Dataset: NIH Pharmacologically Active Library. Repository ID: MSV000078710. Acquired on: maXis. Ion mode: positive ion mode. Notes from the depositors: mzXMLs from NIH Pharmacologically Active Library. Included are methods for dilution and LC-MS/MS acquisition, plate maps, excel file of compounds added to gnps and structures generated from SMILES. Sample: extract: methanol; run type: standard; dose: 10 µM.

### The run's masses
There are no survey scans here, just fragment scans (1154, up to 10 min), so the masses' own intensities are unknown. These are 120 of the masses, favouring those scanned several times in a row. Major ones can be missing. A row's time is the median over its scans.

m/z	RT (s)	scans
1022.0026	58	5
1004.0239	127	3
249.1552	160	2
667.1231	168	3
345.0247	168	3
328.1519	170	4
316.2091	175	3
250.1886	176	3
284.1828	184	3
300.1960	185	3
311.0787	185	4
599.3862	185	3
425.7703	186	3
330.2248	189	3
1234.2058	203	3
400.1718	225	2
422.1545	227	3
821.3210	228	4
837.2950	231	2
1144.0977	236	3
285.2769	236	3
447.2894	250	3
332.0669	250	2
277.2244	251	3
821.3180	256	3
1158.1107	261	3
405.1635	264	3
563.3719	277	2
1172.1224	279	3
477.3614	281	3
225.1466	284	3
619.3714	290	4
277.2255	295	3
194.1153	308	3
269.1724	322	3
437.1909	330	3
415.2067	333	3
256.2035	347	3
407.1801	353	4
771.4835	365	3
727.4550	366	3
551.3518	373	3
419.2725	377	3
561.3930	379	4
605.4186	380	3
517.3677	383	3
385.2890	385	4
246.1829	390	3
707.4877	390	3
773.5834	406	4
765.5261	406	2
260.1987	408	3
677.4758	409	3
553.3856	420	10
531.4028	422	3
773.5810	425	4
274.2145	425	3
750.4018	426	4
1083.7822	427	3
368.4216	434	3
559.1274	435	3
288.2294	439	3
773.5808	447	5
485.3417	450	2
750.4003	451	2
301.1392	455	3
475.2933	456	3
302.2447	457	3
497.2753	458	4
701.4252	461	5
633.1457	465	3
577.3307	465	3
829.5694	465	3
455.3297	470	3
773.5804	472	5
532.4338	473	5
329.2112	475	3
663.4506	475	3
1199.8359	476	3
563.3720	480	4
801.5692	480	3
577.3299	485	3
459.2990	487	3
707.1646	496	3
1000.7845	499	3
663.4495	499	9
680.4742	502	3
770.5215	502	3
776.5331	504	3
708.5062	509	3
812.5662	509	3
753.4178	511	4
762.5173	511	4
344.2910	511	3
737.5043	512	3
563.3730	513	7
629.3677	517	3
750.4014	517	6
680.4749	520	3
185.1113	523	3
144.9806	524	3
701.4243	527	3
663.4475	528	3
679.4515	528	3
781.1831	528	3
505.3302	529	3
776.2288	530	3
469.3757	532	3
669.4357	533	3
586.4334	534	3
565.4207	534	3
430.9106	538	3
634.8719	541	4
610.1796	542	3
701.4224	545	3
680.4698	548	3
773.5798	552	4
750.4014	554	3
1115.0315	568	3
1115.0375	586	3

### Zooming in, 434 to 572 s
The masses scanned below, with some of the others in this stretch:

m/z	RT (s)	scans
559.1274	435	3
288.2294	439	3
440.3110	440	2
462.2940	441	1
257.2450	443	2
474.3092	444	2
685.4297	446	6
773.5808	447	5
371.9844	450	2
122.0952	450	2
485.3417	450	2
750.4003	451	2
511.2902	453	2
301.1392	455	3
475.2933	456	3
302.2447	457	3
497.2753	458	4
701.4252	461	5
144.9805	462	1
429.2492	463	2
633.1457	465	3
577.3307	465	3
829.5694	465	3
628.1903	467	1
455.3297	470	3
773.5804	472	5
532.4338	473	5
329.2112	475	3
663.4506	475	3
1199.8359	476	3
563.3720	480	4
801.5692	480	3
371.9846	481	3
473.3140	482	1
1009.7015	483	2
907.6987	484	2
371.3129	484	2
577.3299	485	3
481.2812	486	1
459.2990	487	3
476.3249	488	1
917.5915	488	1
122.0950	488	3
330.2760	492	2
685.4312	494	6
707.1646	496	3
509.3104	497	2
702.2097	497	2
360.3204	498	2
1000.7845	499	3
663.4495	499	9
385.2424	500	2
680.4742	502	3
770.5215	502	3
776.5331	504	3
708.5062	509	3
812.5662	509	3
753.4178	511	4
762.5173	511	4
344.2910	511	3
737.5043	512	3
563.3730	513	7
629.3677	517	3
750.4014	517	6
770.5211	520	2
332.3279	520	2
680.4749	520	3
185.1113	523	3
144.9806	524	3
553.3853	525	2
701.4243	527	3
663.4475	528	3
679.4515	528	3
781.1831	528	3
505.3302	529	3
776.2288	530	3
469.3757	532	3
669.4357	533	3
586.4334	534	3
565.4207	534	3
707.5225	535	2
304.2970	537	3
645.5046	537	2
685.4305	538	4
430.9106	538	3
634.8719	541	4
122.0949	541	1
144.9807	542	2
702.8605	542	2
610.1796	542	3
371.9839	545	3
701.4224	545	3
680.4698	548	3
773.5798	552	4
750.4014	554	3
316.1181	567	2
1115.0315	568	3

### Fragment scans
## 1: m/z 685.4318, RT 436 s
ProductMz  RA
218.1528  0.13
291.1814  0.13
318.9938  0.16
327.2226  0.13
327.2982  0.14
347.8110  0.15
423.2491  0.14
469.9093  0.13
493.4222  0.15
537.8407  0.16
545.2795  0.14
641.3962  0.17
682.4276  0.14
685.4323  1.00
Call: Best ion formula, uncertain: C42H63NaO4P+. Another ion of the same compound would help confirm this.

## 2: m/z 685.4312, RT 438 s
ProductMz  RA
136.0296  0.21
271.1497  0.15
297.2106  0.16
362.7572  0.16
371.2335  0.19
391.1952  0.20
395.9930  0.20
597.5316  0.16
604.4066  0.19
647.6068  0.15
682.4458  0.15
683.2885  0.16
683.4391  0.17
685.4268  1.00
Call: Best ion formula, uncertain: C42H63NaO4P+. Another ion of the same compound would help confirm this.

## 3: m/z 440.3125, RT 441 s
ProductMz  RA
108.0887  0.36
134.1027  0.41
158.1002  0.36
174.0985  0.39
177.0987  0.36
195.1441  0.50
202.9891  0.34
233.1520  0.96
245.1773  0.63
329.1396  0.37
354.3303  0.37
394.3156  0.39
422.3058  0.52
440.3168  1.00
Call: Best ion formula, uncertain: C28H42NO3+. A better scan would help confirm this. Much of the strong signal is not assigned to this ion.

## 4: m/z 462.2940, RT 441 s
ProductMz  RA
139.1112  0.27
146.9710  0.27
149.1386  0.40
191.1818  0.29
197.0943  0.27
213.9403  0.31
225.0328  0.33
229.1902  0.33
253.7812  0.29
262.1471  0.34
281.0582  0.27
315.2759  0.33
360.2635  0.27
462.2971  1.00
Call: Best ion formula, uncertain: C28H41NNaO3+. Another ion of the same compound would help confirm this. Much of the strong signal is not assigned to this ion.

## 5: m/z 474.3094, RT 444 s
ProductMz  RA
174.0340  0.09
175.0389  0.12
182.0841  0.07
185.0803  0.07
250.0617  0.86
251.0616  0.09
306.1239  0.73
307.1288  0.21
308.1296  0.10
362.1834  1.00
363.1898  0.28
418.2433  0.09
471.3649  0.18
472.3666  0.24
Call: Best ion formula, uncertain: C28H45NO3P+. A better scan would help confirm this. Confidence 0.69.
Candidates for C28H44NO3P [M+H]+, with the chance of each: CC(C)(C)c1ccc(OP(N)(=O)Oc2ccc(C(C)(C)C)cc2C(C)(C)C)c(C(C)(C)C)c1 (in silico) 0.10; not listed 0.90
Peak formulas, by exact mass: 306.1239 = C16H21NO3P+ (C12H24 lost); 362.1834 = C20H29NO3P+ (C8H16 lost)

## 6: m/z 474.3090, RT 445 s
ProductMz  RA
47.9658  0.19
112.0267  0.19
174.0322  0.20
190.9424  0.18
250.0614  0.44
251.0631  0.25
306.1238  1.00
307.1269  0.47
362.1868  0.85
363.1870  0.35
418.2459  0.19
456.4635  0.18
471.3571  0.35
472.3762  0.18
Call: Best ion formula, uncertain: C28H45NO3P+. A better scan would help confirm this.

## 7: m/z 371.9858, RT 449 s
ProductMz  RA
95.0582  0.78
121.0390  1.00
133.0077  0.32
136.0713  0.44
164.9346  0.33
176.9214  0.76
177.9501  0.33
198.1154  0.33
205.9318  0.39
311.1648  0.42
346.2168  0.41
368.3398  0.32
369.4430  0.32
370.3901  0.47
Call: Tentatively Lornoxicam, CN1C(C(=O)Nc2ccccn2)=C(O)c2sc(Cl)cc2S1(=O)=O (C13H10ClN3O4S2, [M+H]+).

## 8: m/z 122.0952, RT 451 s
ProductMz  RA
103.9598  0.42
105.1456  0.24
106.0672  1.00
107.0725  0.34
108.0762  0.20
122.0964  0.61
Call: C8H12N+; most likely C8H11N as [M+H]+. No structure assigned. Much of the strong signal is not assigned to this ion.

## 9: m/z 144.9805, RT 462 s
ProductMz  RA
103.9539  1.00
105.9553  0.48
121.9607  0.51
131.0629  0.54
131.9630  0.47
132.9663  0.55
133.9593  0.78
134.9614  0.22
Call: Likely inorganic or metal-containing ion. Confidence 0.80.

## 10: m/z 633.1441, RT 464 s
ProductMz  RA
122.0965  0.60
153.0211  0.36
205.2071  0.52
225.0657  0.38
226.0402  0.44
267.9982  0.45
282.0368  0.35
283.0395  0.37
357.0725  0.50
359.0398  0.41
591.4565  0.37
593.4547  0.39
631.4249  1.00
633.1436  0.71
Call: Best ion formula, uncertain: C27H30NaO16+. Another ion of the same compound would help confirm this.

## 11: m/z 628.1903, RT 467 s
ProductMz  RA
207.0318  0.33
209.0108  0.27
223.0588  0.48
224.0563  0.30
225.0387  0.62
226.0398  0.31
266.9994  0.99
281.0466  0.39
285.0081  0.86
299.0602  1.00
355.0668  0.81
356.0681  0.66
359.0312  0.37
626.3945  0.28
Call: Best ion formula, uncertain: C27H34NO16+. Confidence 0.83.
Peak formulas, by exact mass: 223.0588 = C11H11O5+; 224.0563 = C10H10NO5+; 225.0387 = C10H9O6+; 266.9994 = C7H7O11+; 285.0081 = C7H9O12+; 299.0602 = C9H15O11+; 356.0681 = C7H18NO15+

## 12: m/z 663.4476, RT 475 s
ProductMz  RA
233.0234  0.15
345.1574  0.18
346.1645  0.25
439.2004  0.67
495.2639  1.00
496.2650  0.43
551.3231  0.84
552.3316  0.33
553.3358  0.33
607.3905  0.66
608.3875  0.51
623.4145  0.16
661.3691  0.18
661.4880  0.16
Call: Tentatively Tris(2,4-di-tert-butylphenyl)phosphate, CC(C)(C)c1ccc(OP(=O)(Oc2ccc(C(C)(C)C)cc2C(C)(C)C)Oc2ccc(C(C)(C)C)cc2C(C)(C)C)c(C(C)(C)C)c1 or a related isomer (C42H63O4P, [M+H]+). Confidence 0.58.
Candidates for C42H63O4P [M+H]+, with the chance of each: Tris(2,4-di-tert-butylphenyl)phosphate, CC(C)(C)c1ccc(OP(=O)(Oc2ccc(C(C)(C)C)cc2C(C)(C)C)Oc2ccc(C(C)(C)C)cc2C(C)(C)C)c(C(C)(C)C)c1 0.43; tris(2,6-ditert-butylphenyl) phosphate, CC(C)(C)c1cccc(C(C)(C)C)c1OP(=O)(Oc1c(C(C)(C)C)cccc1C(C)(C)C)Oc1c(C(C)(C)C)cccc1C(C)(C)C 0.04; not listed 0.53
Peak formulas, by exact mass: 345.1574 = C20H26O3P+; 439.2004 = C26H32O4P+; 495.2639 = C30H40O4P+ (C12H24 lost); 551.3231 = C34H48O4P+ (C8H16 lost); 607.3905 = C38H56O4P+ (C4H8 lost); 623.4145 = C39H60O4P+ (C3H4 lost)

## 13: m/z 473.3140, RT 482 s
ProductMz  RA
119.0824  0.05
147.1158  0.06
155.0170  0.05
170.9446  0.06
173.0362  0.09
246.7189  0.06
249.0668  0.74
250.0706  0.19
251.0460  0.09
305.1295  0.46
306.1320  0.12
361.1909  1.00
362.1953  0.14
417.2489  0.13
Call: C29H46O3P+; most likely C29H45O3P as [M+H]+. No structure assigned. Confidence 0.87. Class: Benzene and substituted derivatives.
Candidates for C29H45O3P [M+H]+, with the chance of each: CC(C)(C)c1ccc(OP(C)(=O)Oc2ccc(C(C)(C)C)cc2C(C)(C)C)c(C(C)(C)C)c1 0.25; bis(2,4-ditert-butylphenyl) methyl phosphite, COP(Oc1ccc(C(C)(C)C)cc1C(C)(C)C)Oc1ccc(C(C)(C)C)cc1C(C)(C)C 0.14; Cc1cc(C(C)(C)C)c(OP(O)Oc2ccc(C(C)(C)C)cc2C(C)(C)C)c(C(C)(C)C)c1 0.11; not listed 0.50
Peak formulas, by exact mass: 147.1158 = C11H15+; 305.1295 = C17H22O3P+ (C12H24 lost); 361.1909 = C21H30O3P+ (C8H16 lost)

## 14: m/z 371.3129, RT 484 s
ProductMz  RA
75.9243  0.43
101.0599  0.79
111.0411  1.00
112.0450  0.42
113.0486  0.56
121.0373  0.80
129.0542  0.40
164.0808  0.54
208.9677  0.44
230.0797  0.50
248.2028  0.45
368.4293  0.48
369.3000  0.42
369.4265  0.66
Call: Best ion formula, uncertain: C22H43O4+. A better scan would help confirm this. Much of the strong signal is not assigned to this ion.

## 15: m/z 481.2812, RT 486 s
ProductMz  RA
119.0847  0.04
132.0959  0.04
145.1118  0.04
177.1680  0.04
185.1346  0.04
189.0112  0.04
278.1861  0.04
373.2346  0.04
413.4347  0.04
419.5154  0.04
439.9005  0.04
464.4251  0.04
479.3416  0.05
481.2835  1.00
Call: Composition C28H43NaO3P+; not identified further. Another ion of the same compound would help confirm this.

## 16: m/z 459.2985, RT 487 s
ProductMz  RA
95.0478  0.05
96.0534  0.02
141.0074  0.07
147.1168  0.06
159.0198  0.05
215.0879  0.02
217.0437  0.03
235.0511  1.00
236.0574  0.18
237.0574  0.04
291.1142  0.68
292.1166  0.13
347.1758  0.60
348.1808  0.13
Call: C28H44O3P+; most likely C28H43O3P as [M+H]+. No structure assigned. Confidence 0.85. Class: Benzene and substituted derivatives. A better scan would help confirm this.
Candidates for C28H43O3P [M+H]+, with the chance of each: bis(2,4-ditert-butylphenyl) hydrogen phosphite, CC(C)(C)c1ccc(OP(O)Oc2ccc(C(C)(C)C)cc2C(C)(C)C)c(C(C)(C)C)c1 0.44; bis(3,5-ditert-butylphenyl) hydrogen phosphite, CC(C)(C)c1cc(OP(O)Oc2cc(C(C)(C)C)cc(C(C)(C)C)c2)cc(C(C)(C)C)c1 0.03; bis(3,4-ditert-butylphenyl) hydrogen phosphite, CC(C)(C)c1ccc(OP(O)Oc2ccc(C(C)(C)C)c(C(C)(C)C)c2)cc1C(C)(C)C 0.03; not listed 0.50
Peak formulas, by exact mass: 147.1168 = C11H15+; 159.0198 = C6H8O3P+; 291.1142 = C16H20O3P+ (C12H24 lost); 347.1758 = C20H28O3P+ (C8H16 lost)

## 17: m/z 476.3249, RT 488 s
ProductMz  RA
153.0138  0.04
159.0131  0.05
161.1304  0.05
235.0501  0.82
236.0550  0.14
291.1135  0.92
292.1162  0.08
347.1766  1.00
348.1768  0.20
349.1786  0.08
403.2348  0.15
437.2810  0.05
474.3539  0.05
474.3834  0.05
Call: Comes out with scan 16, and the two masses fit one molecule, C28H43O3P, as [M+H]+ there and [M+NH4]+ here. Tentatively bis(2,4-ditert-butylphenyl) hydrogen phosphite, CC(C)(C)c1ccc(OP(O)Oc2ccc(C(C)(C)C)cc2C(C)(C)C)c(C(C)(C)C)c1 (C28H43O3P, [M+NH4]+). Confidence 0.55. Class: Benzene and substituted derivatives.
Candidates for C28H43O3P [M+NH4]+, with the chance of each: bis(2,4-ditert-butylphenyl) hydrogen phosphite, CC(C)(C)c1ccc(OP(O)Oc2ccc(C(C)(C)C)cc2C(C)(C)C)c(C(C)(C)C)c1 0.55; not listed 0.45
Peak formulas, by exact mass: 161.1304 = C12H17+; 235.0501 = C12H12O3P+; 291.1135 = C16H20O3P+ (C12H27N lost); 347.1766 = C20H28O3P+ (C8H19N lost); 403.2348 = C24H36O3P+ (C4H11N lost)

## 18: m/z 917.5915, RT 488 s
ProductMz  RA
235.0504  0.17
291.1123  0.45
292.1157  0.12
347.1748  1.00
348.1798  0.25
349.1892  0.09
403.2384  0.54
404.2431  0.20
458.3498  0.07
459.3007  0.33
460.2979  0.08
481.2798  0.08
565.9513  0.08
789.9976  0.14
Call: Appears at about the same time as scan 17, and the two masses fit one molecule, C28H43O3P, as [M+NH4]+ there and [2M+H]+ here. The ion is then C56H87O6P2+.

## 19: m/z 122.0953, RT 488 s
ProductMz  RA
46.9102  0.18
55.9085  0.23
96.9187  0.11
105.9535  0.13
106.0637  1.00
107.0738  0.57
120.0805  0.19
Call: Tentatively N,N-Dimethylaniline, CN(C)c1ccccc1 (C8H11N, [M+H]+). Confidence 0.57. Class: Pyridines and derivatives.
Candidates for C8H11N [M+H]+, with the chance of each: N,N-Dimethylaniline, CN(C)c1ccccc1 0.57; 2,4,6-Trimethylpyridine, Cc1cc(C)nc(C)c1 0.05; not listed 0.38
Peak formulas, by exact mass: 106.0637 = C7H8N+ (CH4 lost)

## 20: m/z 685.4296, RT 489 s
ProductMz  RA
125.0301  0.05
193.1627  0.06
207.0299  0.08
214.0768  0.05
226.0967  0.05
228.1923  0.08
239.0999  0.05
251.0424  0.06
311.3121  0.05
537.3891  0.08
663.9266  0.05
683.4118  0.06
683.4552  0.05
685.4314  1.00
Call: Best ion formula, uncertain: C42H63NaO4P+. Another ion of the same compound would help confirm this.

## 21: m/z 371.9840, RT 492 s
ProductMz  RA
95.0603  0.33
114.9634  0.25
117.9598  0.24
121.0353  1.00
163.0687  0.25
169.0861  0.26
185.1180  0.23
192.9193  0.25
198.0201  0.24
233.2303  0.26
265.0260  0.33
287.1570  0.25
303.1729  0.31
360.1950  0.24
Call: Tentatively Lornoxicam, CN1C(C(=O)Nc2ccccn2)=C(O)c2sc(Cl)cc2S1(=O)=O (C13H10ClN3O4S2, [M+H]+).

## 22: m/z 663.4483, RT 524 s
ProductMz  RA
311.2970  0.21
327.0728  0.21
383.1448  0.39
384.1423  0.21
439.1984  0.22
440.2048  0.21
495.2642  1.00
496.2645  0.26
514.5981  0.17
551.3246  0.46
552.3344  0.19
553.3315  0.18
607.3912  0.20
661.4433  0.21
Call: Best ion formula, uncertain: C42H64O4P+.

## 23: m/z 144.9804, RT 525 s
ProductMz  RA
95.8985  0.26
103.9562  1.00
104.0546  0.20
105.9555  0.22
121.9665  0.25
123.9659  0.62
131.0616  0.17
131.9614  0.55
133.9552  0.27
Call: Likely inorganic or metal-containing ion. Confidence 0.80.

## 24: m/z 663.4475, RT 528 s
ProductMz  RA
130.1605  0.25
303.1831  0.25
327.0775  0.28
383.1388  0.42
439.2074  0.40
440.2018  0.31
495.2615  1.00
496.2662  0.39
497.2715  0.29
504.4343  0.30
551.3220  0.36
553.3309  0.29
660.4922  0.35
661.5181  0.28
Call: Best ion formula, uncertain: C42H64O4P+.

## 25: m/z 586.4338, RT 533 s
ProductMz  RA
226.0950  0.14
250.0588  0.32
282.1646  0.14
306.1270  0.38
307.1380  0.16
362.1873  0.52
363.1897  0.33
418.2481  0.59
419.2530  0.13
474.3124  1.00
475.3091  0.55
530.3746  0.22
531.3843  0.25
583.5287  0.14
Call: Best ion formula, uncertain: C36H61NO3P+. A better scan would help confirm this.

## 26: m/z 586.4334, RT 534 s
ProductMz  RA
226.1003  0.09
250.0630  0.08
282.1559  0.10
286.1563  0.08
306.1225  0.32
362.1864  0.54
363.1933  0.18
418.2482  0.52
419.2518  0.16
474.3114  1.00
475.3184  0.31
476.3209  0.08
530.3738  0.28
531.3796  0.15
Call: C36H61NO3P+; most likely C36H60NO3P as [M+H]+. No structure assigned. Confidence 0.79. Class: Benzene and substituted derivatives.
Candidates for C36H60NO3P [M+H]+, with the chance of each: CCCCN(CCCC)P(=O)(Oc1ccc(C(C)(C)C)cc1C(C)(C)C)Oc1ccc(C(C)(C)C)cc1C(C)(C)C (in silico) 0.11; CC(C)(C)c1cc(C(C)(C)C)c(OP(N)(=O)Oc2c(C(C)(C)C)cc(C(C)(C)C)cc2C(C)(C)C)c(C(C)(C)C)c1 (in silico) 0.03; not listed 0.86
Peak formulas, by exact mass: 306.1225 = C16H21NO3P+; 362.1864 = C20H29NO3P+; 418.2482 = C24H37NO3P+ (C12H24 lost); 474.3114 = C28H45NO3P+ (C8H16 lost); 530.3738 = C32H53NO3P+ (C4H8 lost)

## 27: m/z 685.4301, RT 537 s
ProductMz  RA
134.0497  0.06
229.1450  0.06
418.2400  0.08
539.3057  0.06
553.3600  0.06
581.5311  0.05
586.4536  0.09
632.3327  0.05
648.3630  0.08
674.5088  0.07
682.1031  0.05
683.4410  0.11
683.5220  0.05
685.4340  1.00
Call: Best ion formula, uncertain: C42H63NaO4P+. Another ion of the same compound would help confirm this.

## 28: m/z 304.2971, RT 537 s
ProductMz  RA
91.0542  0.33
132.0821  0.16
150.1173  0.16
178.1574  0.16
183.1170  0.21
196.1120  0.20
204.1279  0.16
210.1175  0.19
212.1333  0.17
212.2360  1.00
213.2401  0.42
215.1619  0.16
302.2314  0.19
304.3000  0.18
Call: Best ion formula, uncertain: C21H38N+. Much of the strong signal is not assigned to this ion.

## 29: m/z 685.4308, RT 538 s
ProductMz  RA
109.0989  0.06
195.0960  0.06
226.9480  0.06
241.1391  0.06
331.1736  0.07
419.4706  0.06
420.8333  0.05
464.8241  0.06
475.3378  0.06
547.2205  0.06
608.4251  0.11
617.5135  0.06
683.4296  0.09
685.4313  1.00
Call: Best ion formula, uncertain: C42H63NaO4P+. Another ion of the same compound would help confirm this.

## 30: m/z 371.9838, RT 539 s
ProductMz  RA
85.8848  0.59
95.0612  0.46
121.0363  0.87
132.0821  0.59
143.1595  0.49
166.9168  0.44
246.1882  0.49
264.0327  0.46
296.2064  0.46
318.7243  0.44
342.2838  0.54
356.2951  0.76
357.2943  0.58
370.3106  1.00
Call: Best ion formula, uncertain: C13H11ClN3O4S2+. Much of the strong signal is not assigned to this ion.

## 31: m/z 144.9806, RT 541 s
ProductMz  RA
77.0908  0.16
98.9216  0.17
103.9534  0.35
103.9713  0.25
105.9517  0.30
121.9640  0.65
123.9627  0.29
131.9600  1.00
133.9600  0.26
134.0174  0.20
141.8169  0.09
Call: Likely inorganic or metal-containing ion. Confidence 0.80.

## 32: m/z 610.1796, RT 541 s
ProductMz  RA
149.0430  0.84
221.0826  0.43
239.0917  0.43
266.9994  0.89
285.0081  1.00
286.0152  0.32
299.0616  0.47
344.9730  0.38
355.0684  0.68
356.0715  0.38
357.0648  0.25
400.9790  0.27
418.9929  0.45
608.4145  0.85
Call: Likely siloxane background ion. Confidence 0.95.

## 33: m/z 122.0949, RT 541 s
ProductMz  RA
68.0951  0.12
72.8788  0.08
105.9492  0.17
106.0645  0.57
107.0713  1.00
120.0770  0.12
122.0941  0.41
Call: Tentatively N,N-Dimethylaniline, CN(C)c1ccccc1 (C8H11N, [M+H]+). Confidence 0.61.
Candidates for C8H11N [M+H]+, with the chance of each: N,N-Dimethylaniline, CN(C)c1ccccc1 0.61; not listed 0.39
Peak formulas, by exact mass: 106.0645 = C7H8N+ (CH4 lost)

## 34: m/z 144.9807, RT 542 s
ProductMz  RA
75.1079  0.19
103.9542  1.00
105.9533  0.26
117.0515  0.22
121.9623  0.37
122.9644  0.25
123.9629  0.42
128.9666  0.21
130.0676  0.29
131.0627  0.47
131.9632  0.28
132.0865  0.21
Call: Likely inorganic or metal-containing ion. A better scan would help confirm this. Confidence 0.57.

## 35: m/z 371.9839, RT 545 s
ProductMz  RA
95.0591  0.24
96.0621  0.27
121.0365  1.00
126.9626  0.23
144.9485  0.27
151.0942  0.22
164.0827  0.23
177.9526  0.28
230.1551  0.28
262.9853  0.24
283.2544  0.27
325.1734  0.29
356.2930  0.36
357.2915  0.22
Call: Tentatively Lornoxicam, CN1C(C(=O)Nc2ccccn2)=C(O)c2sc(Cl)cc2S1(=O)=O (C13H10ClN3O4S2, [M+H]+). Much of the strong signal is not assigned to this ion.

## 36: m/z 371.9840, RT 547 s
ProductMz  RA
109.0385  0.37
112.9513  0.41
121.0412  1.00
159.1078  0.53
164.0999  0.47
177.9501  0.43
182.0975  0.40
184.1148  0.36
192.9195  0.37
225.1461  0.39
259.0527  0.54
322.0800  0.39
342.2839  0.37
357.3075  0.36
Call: Best ion formula, uncertain: C13H11ClN3O4S2+. Much of the strong signal is not assigned to this ion.

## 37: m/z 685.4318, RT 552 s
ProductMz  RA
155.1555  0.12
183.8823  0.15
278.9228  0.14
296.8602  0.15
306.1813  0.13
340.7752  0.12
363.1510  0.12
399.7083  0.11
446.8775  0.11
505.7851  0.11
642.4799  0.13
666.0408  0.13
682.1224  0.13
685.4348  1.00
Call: Best ion formula, uncertain: C42H63NaO4P+. Another ion of the same compound would help confirm this. Much of the strong signal is not assigned to this ion.

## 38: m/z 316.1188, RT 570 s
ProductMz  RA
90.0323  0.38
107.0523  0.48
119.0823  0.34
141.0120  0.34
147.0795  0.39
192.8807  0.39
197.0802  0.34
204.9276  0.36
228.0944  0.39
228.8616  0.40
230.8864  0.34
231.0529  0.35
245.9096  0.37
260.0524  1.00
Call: Best ion formula, uncertain: C17H19ClN3O+. A better scan would help confirm this. Much of the strong signal is not assigned to this ion.

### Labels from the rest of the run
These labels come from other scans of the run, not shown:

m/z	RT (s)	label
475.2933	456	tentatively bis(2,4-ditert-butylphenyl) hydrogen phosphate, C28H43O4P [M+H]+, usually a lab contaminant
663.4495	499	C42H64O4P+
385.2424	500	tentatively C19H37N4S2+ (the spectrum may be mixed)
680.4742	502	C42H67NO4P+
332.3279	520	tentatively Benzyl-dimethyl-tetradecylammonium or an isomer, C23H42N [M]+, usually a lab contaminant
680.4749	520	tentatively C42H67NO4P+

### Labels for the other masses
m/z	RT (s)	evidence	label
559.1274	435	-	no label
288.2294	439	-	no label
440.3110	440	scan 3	tentatively C28H42NO3+ (the spectrum may be mixed)
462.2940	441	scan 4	tentatively C28H41NNaO3+ (the spectrum may be mixed)
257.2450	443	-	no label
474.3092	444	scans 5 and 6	tentatively C28H45NO3P+
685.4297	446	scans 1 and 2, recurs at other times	tentatively C42H63NaO4P+ (perhaps background, or a peak's tail)
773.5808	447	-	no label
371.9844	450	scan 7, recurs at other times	tentatively Lornoxicam, C13H10ClN3O4S2 [M+H]+ (perhaps background, or a peak's tail)
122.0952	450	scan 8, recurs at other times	probably C8H11N [M+H]+ (the spectrum may be mixed) (perhaps background, or a peak's tail)
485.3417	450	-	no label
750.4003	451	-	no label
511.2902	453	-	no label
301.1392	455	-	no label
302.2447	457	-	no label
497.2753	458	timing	probably [M+Na]+ of the molecule that gives 475.2933 (C28H43O4P), usually a lab contaminant
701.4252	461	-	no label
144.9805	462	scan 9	probably an inorganic or metal-containing ion
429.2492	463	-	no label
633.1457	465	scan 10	tentatively C27H30NaO16+
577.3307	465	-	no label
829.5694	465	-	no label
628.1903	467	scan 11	tentatively C27H34NO16+
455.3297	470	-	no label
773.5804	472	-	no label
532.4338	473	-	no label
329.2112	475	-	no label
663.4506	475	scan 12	tentatively Tris(2,4-di-tert-butylphenyl)phosphate or an isomer, C42H63O4P [M+H]+, usually a lab contaminant
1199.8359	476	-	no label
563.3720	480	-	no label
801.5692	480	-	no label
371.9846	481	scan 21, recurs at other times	tentatively Lornoxicam, C13H10ClN3O4S2 [M+H]+ (perhaps background, or a peak's tail)
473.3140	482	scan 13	probably C29H45O3P [M+H]+
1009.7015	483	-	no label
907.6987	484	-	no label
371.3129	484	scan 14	tentatively C22H43O4+ (the spectrum may be mixed)
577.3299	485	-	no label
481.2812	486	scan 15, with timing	probably [M+Na]+ of the molecule that gives 476.3249 (C28H43O3P), usually a lab contaminant
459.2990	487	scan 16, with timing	probably [M+H]+ of the molecule that gives 476.3249 (C28H43O3P), usually a lab contaminant
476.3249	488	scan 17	tentatively bis(2,4-ditert-butylphenyl) hydrogen phosphite, C28H43O3P [M+NH4]+, usually a lab contaminant
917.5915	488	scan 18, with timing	probably [2M+H]+ of the molecule that gives 476.3249 (C28H43O3P), usually a lab contaminant
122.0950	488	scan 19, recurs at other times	tentatively N,N-Dimethylaniline, C8H11N [M+H]+, usually a lab contaminant (perhaps background, or a peak's tail)
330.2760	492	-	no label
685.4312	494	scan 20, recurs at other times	tentatively C42H63NaO4P+ (perhaps background, or a peak's tail)
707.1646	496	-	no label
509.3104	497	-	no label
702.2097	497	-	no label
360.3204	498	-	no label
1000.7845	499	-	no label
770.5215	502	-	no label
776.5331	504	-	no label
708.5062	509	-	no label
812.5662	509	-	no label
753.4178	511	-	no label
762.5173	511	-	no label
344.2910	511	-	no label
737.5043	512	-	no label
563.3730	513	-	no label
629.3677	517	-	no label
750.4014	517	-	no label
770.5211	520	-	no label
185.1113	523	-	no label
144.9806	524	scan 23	probably an inorganic or metal-containing ion
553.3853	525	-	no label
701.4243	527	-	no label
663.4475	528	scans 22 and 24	tentatively C42H64O4P+
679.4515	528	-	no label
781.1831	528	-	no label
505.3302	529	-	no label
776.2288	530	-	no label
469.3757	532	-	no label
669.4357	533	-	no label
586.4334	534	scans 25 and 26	probably C36H60NO3P [M+H]+
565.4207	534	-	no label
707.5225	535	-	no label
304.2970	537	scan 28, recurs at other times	tentatively C21H38N+ (the spectrum may be mixed) (perhaps background, or a peak's tail)
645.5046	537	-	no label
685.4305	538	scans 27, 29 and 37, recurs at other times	tentatively C42H63NaO4P+ (perhaps background, or a peak's tail)
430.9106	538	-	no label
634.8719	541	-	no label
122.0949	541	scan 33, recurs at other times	tentatively N,N-Dimethylaniline, C8H11N [M+H]+, usually a lab contaminant (perhaps background, or a peak's tail)
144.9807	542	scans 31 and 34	probably an inorganic or metal-containing ion
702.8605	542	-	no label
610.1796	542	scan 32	probably a siloxane background ion
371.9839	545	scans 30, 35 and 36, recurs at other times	tentatively Lornoxicam, C13H10ClN3O4S2 [M+H]+ (the spectrum may be mixed) (perhaps background, or a peak's tail)
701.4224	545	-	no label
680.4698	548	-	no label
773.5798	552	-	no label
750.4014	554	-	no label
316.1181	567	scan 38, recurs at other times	tentatively C17H19ClN3O+ (the spectrum may be mixed) (perhaps background, or a peak's tail)
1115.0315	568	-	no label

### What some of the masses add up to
- At 456 s, 2 masses probably come from one molecule, tentatively bis(2,4-ditert-butylphenyl) hydrogen phosphate (C28H43O4P), usually a lab contaminant: 475.2933 [M+H]+ and 497.2753 [M+Na]+.
- At 488 s, 4 masses probably come from one molecule, tentatively bis(2,4-ditert-butylphenyl) hydrogen phosphite (C28H43O3P), usually a lab contaminant: 476.3249 [M+NH4]+, 459.2990 [M+H]+, 481.2812 [M+Na]+ and 917.5915 [2M+H]+.